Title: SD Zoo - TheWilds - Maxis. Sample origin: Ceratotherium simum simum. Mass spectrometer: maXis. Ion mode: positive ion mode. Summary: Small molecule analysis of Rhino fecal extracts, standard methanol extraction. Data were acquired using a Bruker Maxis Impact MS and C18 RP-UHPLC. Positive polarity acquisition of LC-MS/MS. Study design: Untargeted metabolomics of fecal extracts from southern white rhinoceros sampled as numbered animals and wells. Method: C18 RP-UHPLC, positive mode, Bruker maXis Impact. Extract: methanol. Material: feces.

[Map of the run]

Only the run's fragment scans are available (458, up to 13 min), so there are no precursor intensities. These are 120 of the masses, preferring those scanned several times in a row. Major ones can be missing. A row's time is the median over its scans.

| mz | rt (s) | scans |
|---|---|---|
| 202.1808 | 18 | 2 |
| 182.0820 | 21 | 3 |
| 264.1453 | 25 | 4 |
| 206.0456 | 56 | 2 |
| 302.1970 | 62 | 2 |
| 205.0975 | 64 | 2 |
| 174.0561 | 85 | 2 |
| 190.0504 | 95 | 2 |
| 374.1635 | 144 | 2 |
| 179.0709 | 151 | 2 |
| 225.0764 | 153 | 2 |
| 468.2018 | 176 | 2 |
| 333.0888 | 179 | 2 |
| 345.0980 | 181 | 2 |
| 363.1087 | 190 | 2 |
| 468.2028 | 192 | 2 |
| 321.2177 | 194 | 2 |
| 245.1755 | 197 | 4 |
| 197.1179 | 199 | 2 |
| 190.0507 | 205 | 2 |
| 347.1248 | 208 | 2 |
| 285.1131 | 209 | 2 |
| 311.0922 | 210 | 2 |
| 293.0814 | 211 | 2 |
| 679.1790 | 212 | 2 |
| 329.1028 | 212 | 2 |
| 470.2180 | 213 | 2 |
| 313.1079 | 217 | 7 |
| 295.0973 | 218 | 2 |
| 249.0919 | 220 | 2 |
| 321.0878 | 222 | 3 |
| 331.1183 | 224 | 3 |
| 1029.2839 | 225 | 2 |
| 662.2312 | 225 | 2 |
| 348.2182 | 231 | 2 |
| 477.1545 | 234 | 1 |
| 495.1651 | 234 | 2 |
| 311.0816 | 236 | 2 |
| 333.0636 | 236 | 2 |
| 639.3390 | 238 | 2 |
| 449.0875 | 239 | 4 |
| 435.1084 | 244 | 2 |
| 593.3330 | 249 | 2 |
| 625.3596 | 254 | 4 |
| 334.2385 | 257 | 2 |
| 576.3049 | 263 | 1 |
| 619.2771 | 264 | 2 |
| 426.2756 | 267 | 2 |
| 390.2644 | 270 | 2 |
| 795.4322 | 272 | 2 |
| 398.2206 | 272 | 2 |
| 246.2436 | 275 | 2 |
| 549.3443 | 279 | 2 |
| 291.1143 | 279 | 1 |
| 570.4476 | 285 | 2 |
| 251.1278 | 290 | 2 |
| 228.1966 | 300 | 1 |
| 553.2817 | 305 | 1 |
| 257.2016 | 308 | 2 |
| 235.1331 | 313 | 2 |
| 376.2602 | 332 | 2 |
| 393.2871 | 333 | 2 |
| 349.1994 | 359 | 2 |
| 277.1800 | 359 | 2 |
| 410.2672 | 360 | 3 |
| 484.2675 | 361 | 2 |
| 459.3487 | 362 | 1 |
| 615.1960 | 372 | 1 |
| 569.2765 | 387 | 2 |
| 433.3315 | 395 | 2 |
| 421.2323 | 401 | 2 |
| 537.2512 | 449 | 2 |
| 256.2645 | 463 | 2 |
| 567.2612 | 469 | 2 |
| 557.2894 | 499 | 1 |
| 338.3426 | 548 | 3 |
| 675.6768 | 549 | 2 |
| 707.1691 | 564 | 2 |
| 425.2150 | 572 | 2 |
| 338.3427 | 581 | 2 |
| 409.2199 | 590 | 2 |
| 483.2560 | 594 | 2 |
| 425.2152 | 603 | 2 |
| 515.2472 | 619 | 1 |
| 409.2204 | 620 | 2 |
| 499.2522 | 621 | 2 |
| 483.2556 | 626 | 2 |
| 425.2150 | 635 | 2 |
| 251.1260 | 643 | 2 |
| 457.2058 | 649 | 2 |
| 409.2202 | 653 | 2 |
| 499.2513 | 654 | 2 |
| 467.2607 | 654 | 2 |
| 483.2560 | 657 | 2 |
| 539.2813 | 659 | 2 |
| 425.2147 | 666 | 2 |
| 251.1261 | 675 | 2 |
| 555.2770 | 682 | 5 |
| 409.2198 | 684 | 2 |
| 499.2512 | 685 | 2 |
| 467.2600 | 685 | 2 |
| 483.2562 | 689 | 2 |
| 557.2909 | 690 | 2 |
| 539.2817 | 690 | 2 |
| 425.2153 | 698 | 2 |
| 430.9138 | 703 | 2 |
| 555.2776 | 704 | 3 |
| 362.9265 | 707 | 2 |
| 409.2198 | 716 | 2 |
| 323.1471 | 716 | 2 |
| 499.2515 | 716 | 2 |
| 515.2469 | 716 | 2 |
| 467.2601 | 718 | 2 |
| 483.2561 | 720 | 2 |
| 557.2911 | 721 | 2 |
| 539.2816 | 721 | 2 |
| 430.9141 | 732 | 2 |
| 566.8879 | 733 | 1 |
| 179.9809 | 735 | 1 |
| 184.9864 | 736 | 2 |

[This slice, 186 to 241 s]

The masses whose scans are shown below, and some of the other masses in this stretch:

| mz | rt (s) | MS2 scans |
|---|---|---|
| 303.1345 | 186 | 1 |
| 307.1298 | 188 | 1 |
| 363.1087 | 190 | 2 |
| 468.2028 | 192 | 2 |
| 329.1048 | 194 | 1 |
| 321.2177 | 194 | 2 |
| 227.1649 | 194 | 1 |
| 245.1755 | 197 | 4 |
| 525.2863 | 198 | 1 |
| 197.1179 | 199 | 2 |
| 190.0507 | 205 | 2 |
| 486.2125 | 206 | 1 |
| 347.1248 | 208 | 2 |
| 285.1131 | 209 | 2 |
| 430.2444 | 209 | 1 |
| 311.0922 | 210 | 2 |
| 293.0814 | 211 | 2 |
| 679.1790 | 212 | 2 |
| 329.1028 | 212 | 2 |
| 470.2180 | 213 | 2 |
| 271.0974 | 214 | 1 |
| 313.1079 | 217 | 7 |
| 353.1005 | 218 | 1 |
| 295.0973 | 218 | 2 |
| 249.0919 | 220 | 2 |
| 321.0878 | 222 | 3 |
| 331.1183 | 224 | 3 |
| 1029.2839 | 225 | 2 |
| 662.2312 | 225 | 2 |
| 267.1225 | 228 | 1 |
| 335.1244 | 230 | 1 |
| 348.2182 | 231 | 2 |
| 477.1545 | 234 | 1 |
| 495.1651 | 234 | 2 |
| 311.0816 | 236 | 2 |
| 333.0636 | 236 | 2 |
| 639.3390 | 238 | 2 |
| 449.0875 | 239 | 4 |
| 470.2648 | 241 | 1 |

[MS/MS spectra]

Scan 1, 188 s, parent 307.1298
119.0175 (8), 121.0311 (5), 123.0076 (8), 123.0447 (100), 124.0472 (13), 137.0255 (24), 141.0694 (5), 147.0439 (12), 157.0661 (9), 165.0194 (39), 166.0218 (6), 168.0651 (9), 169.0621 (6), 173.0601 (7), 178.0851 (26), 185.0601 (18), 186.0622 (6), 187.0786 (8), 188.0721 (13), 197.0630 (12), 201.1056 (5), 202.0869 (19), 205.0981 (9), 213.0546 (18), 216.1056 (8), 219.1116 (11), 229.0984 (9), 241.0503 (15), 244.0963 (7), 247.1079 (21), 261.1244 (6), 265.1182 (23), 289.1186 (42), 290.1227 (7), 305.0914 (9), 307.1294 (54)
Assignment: Tentative composition C15H19N2O5+.
Annotated peaks:
- 137.0255: C7H5O3+ loss of C8H14N2O2
- 141.0694: C11H9+ loss of C4H10N2O5
- 147.0439: C9H7O2+ loss of C6H12N2O3
- 157.0661: C11H9O+ loss of C4H10N2O4
- 165.0194: C8H5O4+ loss of C7H14N2O
- 168.0651: C8H10NO3+ loss of C7H9NO2
- 169.0621: C7H9N2O3+ loss of C8H10O2
- 173.0601: C11H9O2+ loss of C4H10N2O3
- 185.0601: C12H9O2+ loss of C3H10N2O3
- 188.0721: C11H10NO2+ loss of C4H9NO3
- 202.0869: C12H12NO2+ loss of C3H7NO3
- 205.0981: C11H13N2O2+ loss of C4H6O3
- 213.0546: C13H9O3+
- 229.0984: C13H13N2O2+ loss of C2H6O3
- 244.0963: C14H14NO3+ loss of CH5NO2
- 247.1079: C13H15N2O3+ loss of C2H4O2
- 261.1244: C14H17N2O3+ loss of CH2O2
- 265.1182: C13H17N2O4+ loss of C2H2O
- 289.1186: C15H17N2O4+ loss of H2O
- 307.1294: precursor

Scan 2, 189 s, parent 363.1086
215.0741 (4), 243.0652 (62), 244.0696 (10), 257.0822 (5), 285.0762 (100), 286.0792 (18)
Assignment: Ion C18H19O8+, likely [M+H]+ of C18H18O8; structure open.
Annotated peaks:
- 243.0652: C14H11O4+ loss of C4H8O4
- 257.0822: C15H13O4+ loss of C3H6O4
- 285.0762: C16H13O5+ loss of C2H6O3

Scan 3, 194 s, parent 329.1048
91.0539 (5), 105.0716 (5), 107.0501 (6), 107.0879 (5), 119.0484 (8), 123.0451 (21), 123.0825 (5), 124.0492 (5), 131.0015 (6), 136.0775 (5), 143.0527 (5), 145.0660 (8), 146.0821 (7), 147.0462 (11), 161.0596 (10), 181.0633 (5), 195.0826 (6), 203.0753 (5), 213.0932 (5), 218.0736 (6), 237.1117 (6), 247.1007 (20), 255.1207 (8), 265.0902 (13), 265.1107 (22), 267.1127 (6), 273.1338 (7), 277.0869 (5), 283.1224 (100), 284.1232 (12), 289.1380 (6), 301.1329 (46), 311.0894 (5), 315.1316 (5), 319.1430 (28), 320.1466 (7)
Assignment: Tentative composition C18H17O6+. A better scan would help confirm this. Much of the strong signal is not assigned to this ion.

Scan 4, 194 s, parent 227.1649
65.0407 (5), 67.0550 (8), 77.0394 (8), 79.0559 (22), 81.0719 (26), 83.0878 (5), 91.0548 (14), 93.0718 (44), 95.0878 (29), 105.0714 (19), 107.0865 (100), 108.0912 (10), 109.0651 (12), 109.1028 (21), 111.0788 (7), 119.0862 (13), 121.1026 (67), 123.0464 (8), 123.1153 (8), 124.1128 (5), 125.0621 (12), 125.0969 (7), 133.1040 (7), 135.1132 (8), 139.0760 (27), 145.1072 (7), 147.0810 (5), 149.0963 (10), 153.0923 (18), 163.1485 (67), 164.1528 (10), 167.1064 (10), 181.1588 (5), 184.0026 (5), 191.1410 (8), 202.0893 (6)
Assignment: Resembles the [M+H]+ spectrum of gamma-Dodecalactone (CCCCCCCCC1CCC(=O)O1, m/z 199.1693); the precursor differs by +CO. (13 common, 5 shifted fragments) That gives C13H22O3 ([M+H]+). The scaffold is a hypothesis.
Annotated peaks:
- 79.0559: C6H7+ loss of C7H16O3
- 81.0719: C6H9+ loss of C7H14O3
- 91.0548: C7H7+
- 93.0718: C7H9+ loss of C6H14O3
- 105.0714: C8H9+
- 107.0865: C8H11+ loss of C5H12O3
- 109.0651: C7H9O+ loss of C6H14O2
- 109.1028: C8H13+ loss of C5H10O3
- 121.1026: C9H13+ loss of C4H10O3
- 125.0969: C8H13O+ loss of C5H10O2
- 139.0760: C8H11O2+ loss of C5H12O
- 149.0963: C10H13O+
- 153.0923: C9H13O2+ loss of C4H10O
- 163.1485: C12H19+ loss of CH2O2 + H2O
- 167.1064: C10H15O2+ loss of C3H8O

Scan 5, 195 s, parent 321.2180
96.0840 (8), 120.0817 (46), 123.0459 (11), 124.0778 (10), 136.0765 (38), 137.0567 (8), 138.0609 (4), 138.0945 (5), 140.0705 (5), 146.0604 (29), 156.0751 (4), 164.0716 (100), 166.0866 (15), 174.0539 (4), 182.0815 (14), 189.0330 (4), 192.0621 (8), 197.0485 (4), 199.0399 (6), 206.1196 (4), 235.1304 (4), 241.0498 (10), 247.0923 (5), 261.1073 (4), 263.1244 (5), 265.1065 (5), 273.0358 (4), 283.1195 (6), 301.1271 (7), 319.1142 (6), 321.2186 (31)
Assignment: Tentative composition C18H29N2O3+.
Annotated peaks:
- 120.0817: C8H10N+
- 124.0778: C7H10NO+ loss of C11H19NO2
- 136.0765: C8H10NO+ loss of C10H19NO2
- 140.0705: C7H10NO2+ loss of C11H19NO
- 146.0604: C9H8NO+ loss of C9H21NO2
- 164.0716: C9H10NO2+ loss of C9H19NO
- 166.0866: C9H12NO2+ loss of C9H17NO
- 182.0815: C9H12NO3+ loss of C9H17N
- 321.2186: precursor

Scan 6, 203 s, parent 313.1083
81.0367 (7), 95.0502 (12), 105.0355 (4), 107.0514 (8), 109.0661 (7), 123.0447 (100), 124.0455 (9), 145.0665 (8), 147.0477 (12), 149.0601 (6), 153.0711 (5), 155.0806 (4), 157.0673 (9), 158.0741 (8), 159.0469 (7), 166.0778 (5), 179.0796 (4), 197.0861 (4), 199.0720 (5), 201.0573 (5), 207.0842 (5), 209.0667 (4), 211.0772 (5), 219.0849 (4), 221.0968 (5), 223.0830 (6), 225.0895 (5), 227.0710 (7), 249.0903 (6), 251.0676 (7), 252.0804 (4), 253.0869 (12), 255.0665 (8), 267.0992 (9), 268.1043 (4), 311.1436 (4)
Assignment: Ion C18H17O5+, likely [M+H]+ of C18H16O5; structure open.
Annotated peaks:
- 95.0502: C6H7O+
- 105.0355: C7H5O+
- 109.0661: C7H9O+
- 145.0665: C10H9O+ loss of C8H8O4
- 149.0601: C9H9O2+ loss of C9H8O3
- 153.0711: C12H9+ loss of C6H8O5
- 201.0573: C12H9O3+ loss of C6H8O2
- 211.0772: C14H11O2+ loss of C4H6O3
- 221.0968: C16H13O+ loss of C2H4O4
- 227.0710: C14H11O3+ loss of C4H6O2
- 249.0903: C17H13O2+ loss of CH2O2 + H2O
- 253.0869: C16H13O3+ loss of C2H4O2
- 255.0665: C15H11O4+ loss of C3H6O

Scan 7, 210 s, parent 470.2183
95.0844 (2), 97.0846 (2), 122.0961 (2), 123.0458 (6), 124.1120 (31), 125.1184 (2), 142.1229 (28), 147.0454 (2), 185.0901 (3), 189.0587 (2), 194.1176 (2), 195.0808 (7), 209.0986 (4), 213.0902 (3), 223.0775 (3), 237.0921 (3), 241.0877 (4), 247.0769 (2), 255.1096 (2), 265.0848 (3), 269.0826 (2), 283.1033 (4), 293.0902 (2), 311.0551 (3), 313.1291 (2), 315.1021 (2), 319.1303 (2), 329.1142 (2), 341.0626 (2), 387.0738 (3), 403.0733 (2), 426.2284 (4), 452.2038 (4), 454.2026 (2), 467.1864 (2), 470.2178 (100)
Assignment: Ion C26H32NO7+, likely [M+H]+ of C26H31NO7; structure open.
Annotated peaks:
- 122.0961: C8H12N+
- 124.1120: C8H14N+
- 142.1229: C8H16NO+
- 147.0454: C9H7O2+
- 194.1176: C11H16NO2+
- 195.0808: C14H11O+
- 209.0986: C15H13O+
- 223.0775: C15H11O2+
- 237.0921: C16H13O2+
- 241.0877: C15H13O3+
- 247.0769: C17H11O2+
- 269.0826: C16H13O4+
- 311.0551: C17H11O6+ loss of C9H21NO
- 313.1291: C15H21O7+ loss of C11H11N
- 426.2284: C25H32NO5+ loss of CO2
- 470.2178: precursor

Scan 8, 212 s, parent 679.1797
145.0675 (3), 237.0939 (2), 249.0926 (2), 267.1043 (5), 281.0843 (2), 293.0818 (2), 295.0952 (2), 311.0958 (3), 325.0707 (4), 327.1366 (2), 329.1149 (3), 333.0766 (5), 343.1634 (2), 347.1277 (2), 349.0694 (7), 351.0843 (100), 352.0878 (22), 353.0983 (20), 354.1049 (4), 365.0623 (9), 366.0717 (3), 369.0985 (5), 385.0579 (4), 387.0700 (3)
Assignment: Tentative composition C36H32NaO12+.
Annotated peaks:
- 267.1043: C17H15O3+

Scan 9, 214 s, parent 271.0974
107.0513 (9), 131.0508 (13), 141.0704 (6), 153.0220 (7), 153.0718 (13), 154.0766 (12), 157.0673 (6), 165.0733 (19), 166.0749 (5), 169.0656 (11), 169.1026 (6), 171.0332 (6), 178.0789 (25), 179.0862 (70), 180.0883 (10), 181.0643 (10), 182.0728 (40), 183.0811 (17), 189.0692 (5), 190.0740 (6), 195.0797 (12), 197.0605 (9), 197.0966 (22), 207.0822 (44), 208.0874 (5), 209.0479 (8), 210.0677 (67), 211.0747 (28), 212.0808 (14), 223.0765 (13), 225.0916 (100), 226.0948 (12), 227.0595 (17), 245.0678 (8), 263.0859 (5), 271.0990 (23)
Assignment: Composition C16H15O4+; not identified further.
Annotated peaks:
- 107.0513: C7H7O+ loss of C9H8O3
- 131.0508: C9H7O+ loss of C7H8O3
- 141.0704: C11H9+ loss of C5H6O4
- 153.0718: C12H9+ loss of C4H6O4
- 169.0656: C12H9O+ loss of C4H6O3
- 169.1026: C13H13+ loss of C3H2O4
- 179.0862: C14H11+ loss of C2H4O4
- 181.0643: C13H9O+ loss of C3H6O3
- 183.0811: C13H11O+ loss of C3H4O3
- 189.0692: C15H9+
- 197.0605: C13H9O2+ loss of C3H6O2
- 197.0966: C14H13O+ loss of C2H2O3
- 207.0822: C15H11O+ loss of CH2O2 + H2O
- 211.0747: C14H11O2+ loss of C2H4O2
- 223.0765: C15H11O2+ loss of CH4O2
- 225.0916: C15H13O2+ loss of CH2O2
- 271.0990: precursor

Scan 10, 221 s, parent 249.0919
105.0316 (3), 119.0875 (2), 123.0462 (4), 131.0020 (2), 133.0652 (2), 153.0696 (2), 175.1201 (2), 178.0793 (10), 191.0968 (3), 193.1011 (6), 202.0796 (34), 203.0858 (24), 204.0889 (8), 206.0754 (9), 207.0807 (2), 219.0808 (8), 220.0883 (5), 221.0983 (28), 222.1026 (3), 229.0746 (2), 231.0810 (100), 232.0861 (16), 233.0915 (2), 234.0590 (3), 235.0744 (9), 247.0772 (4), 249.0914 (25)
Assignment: Ion C17H13O2+, likely [M+H]+ of C17H12O2; structure open.
Ranked candidates for C17H12O2 [M+H]+:
- 3,3'-spirobi[indene]-4,4'-diol, Oc1cccc2c1C1(C=C2)C=Cc2cccc(O)c21: 8%
- 10,12-dihydrobenzo[b]xanthen-9-one, O=C1C=Cc2cc3c(cc2C1)Cc1ccccc1O3: 6%
- none of these: 86%
Annotated peaks:
- 193.1011: C15H13+ loss of C2O2
- 203.0858: C16H11+ loss of CH2O2
- 219.0808: C16H11O+ loss of CH2O
- 221.0983: C16H13O+ loss of CO
- 231.0810: C17H11O+ loss of H2O
- 249.0914: precursor

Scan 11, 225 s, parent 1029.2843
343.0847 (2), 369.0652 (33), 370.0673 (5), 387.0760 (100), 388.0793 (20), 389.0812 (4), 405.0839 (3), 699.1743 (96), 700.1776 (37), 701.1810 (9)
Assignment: Ion C46H54NaO25+, likely [M+Na]+ of C46H54O25; structure open. This ion alone may not settle the call.

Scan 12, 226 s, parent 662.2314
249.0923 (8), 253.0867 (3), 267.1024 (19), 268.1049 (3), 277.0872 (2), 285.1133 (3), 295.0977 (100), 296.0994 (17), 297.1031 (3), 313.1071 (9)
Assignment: Ranked ion formulas (unconfirmed): C28H40NO17+, score 0.52. The first would be C28H36O17 as [M+NH4]+. If C28H40NO17+: assigned ions: 313.1071 C18H17O5+, 295.0977 C18H15O4+, 267.1024 C17H15O3+, 249.0923 C17H13O2+.

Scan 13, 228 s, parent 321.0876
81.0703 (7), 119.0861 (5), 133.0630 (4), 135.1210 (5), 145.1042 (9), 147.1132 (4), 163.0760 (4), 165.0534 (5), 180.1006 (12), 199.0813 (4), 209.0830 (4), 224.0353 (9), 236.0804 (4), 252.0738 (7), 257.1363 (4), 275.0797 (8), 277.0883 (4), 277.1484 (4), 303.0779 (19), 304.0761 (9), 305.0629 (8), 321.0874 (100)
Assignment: Tentative composition C18H13N2O4+. A better scan would help confirm this.

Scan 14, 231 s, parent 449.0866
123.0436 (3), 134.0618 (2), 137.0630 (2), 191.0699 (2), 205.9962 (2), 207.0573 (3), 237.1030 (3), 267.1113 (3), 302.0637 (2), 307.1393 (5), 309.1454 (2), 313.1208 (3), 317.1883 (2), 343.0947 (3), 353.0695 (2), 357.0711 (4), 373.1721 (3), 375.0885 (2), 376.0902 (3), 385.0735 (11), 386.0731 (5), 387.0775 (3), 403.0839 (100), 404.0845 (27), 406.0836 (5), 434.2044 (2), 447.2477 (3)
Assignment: Tentative composition C24H17O9+. A better scan would help confirm this.
Annotated peaks:
- 385.0735: C23H13O6+ loss of CH2O2 + H2O
- 403.0839: C23H15O7+ loss of CH2O2

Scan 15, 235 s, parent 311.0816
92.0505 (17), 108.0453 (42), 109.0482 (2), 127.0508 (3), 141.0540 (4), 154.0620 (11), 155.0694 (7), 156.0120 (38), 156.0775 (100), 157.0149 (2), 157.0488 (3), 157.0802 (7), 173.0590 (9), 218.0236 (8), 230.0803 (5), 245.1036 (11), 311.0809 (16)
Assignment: Likely Sulfadimethoxine, COc1cc(NS(=O)(=O)c2ccc(N)cc2)nc(OC)n1 (C12H14N4O4S, [M+H]+).
Ranked candidates for C12H14N4O4S [M+H]+:
- Sulfadimethoxine, COc1cc(NS(=O)(=O)c2ccc(N)cc2)nc(OC)n1: 79%
- sulphamoprine, COc1cc(OC)nc(NS(=O)(=O)c2ccc(N)cc2)n1: 9%
- Sulfadoxine, COc1ncnc(NS(=O)(=O)c2ccc(N)cc2)c1OC: 5%
- none of these: 7%
Annotated peaks:
- 92.0505: C6H6N+ (piece *c1ccc(N)cc1)
- 108.0453: C6H6NO+
- 154.0620: C6H8N3O2+ (piece *Nc1cc(OC)nc(OC)n1)
- 156.0120: C6H6NO2S+ (piece *S(=O)(=O)c1ccc(N)cc1)
- 156.0775: C6H10N3O2+ (piece *Nc1cc(OC)nc(OC)n1)
- 218.0236: C6H8N3O4S+ (piece *S(=O)(=O)Nc1cc(OC)nc(OC)n1)
- 245.1036: C12H13N4O2+ loss of H2O2S
- 311.0809: precursor

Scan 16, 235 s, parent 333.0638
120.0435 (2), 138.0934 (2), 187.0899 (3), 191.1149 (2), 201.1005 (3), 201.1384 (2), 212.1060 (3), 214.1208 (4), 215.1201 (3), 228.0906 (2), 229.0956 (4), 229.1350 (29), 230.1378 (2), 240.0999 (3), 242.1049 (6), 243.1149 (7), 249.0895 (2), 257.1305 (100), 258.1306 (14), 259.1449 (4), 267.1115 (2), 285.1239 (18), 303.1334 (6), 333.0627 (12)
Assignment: Elutes with scan 15, and the two masses fit one molecule, C12H14N4O4S, as [M+H]+ there and [M+Na]+ here. The ion is then C12H14N4NaO4S+.

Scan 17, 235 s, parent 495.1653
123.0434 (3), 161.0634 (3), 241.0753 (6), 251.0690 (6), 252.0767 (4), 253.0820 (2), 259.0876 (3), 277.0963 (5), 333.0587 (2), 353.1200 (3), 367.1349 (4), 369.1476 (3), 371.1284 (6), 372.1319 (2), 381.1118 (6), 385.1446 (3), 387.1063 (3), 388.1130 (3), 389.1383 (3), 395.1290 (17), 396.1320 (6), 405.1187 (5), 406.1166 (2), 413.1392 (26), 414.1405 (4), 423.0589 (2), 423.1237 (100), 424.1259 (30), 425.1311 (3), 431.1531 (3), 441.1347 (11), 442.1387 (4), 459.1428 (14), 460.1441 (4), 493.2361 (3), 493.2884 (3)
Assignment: Tentative composition C27H27O9+.
Annotated peaks:
- 371.1284: C24H19O4+ loss of C3H8O5
- 381.1118: C25H17O4+
- 395.1290: C26H19O4+
- 405.1187: C20H21O9+ loss of C7H6
- 413.1392: C26H21O5+
- 423.1237: C27H19O5+
- 441.1347: C27H21O6+ loss of 3 H2O
- 459.1428: C27H23O7+ loss of 2 H2O

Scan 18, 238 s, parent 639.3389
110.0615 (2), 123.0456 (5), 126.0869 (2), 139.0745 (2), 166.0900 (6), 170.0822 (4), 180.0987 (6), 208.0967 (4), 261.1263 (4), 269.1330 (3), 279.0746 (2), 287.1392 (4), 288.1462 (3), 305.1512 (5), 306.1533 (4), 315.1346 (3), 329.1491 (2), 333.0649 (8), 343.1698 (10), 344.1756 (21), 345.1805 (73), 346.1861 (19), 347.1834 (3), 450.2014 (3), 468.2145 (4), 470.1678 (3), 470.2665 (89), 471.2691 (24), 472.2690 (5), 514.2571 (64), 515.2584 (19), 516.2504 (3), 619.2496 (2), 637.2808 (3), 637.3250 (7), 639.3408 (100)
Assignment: Tentative composition C34H47N4O8+.
Annotated peaks:
- 170.0822: C8H12NO3+
- 180.0987: C5H14N3O4+
- 261.1263: C14H17N2O3+
- 305.1512: C16H21N2O4+
- 306.1533: C20H20NO2+
- 468.2145: C25H30N3O6+ loss of C9H17NO2
- 470.2665: C26H36N3O5+ loss of C8H11NO3
- 639.3408: precursor

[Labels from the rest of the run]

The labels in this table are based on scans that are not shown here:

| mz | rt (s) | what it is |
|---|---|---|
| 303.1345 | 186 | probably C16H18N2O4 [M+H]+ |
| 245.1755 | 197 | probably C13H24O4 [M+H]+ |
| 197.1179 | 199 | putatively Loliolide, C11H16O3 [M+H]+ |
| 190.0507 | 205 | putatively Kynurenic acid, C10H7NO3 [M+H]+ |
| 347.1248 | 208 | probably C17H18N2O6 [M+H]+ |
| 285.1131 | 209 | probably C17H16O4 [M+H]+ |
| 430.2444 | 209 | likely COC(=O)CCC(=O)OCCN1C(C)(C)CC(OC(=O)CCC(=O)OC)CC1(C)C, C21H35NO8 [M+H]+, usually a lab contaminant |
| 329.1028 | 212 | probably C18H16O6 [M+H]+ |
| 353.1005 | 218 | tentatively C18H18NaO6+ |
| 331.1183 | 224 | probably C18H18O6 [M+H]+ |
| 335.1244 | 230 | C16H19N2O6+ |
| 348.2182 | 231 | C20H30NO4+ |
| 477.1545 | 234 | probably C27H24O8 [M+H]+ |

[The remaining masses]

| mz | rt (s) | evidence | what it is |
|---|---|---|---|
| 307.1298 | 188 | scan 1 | tentatively C15H19N2O5+ |
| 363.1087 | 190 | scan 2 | probably C18H18O8 [M+H]+ |
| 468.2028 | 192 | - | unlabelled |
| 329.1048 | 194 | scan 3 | tentatively C18H17O6+ (the spectrum may be mixed) |
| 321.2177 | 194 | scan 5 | tentatively C18H29N2O3+ |
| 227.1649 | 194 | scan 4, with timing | probably [M+H-H2O]+ of the molecule that gives 245.1755 (C13H24O4) |
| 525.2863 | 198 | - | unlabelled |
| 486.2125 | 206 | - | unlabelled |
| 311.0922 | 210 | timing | probably [M+H-H2O]+ of the molecule that gives 329.1028 (C18H16O6) |
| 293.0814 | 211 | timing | probably [M+H-2H2O]+ of the molecule that gives 329.1028 (C18H16O6) |
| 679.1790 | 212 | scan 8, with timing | probably [2M+Na]+ of the molecule that gives 329.1028 (C18H16O6) |
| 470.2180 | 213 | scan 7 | probably C26H31NO7 [M+H]+ |
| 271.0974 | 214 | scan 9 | C16H15O4+ |
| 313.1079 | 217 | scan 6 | probably C18H16O5 [M+H]+ |
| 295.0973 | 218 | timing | probably [M+H-H2O]+ of the molecule that gives 313.1079 (C18H16O5) |
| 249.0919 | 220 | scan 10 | probably C17H12O2 [M+H]+ |
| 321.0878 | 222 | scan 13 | tentatively C18H13N2O4+ |
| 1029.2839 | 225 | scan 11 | probably C46H54O25 [M+Na]+ |
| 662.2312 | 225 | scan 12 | unlabelled |
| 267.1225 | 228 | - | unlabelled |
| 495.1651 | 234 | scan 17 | tentatively C27H27O9+ |
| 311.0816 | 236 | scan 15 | likely Sulfadimethoxine, C12H14N4O4S [M+H]+, often an added standard |
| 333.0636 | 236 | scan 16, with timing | probably [M+Na]+ of the molecule that gives 311.0816 (likely Sulfadimethoxine), often an added standard |
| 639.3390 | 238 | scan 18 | tentatively C34H47N4O8+ |
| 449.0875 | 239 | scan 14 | tentatively C24H17O9+ |
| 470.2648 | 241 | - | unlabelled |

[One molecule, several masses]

- At 197 s, 2 masses probably come from one molecule, C13H24O4: 245.1755 [M+H]+ and 227.1649 [M+H-H2O]+.
- At 212 s, 4 masses probably come from one molecule, C18H16O6: 329.1028 [M+H]+, 311.0922 [M+H-H2O]+, 293.0814 [M+H-2H2O]+ and 679.1790 [2M+Na]+.
- At 217 s, 2 masses probably come from one molecule, C18H16O5: 313.1079 [M+H]+ and 295.0973 [M+H-H2O]+.
- At 236 s, 2 masses probably come from one molecule, likely Sulfadimethoxine (C12H14N4O4S), often an added standard: 311.0816 [M+H]+ and 333.0636 [M+Na]+.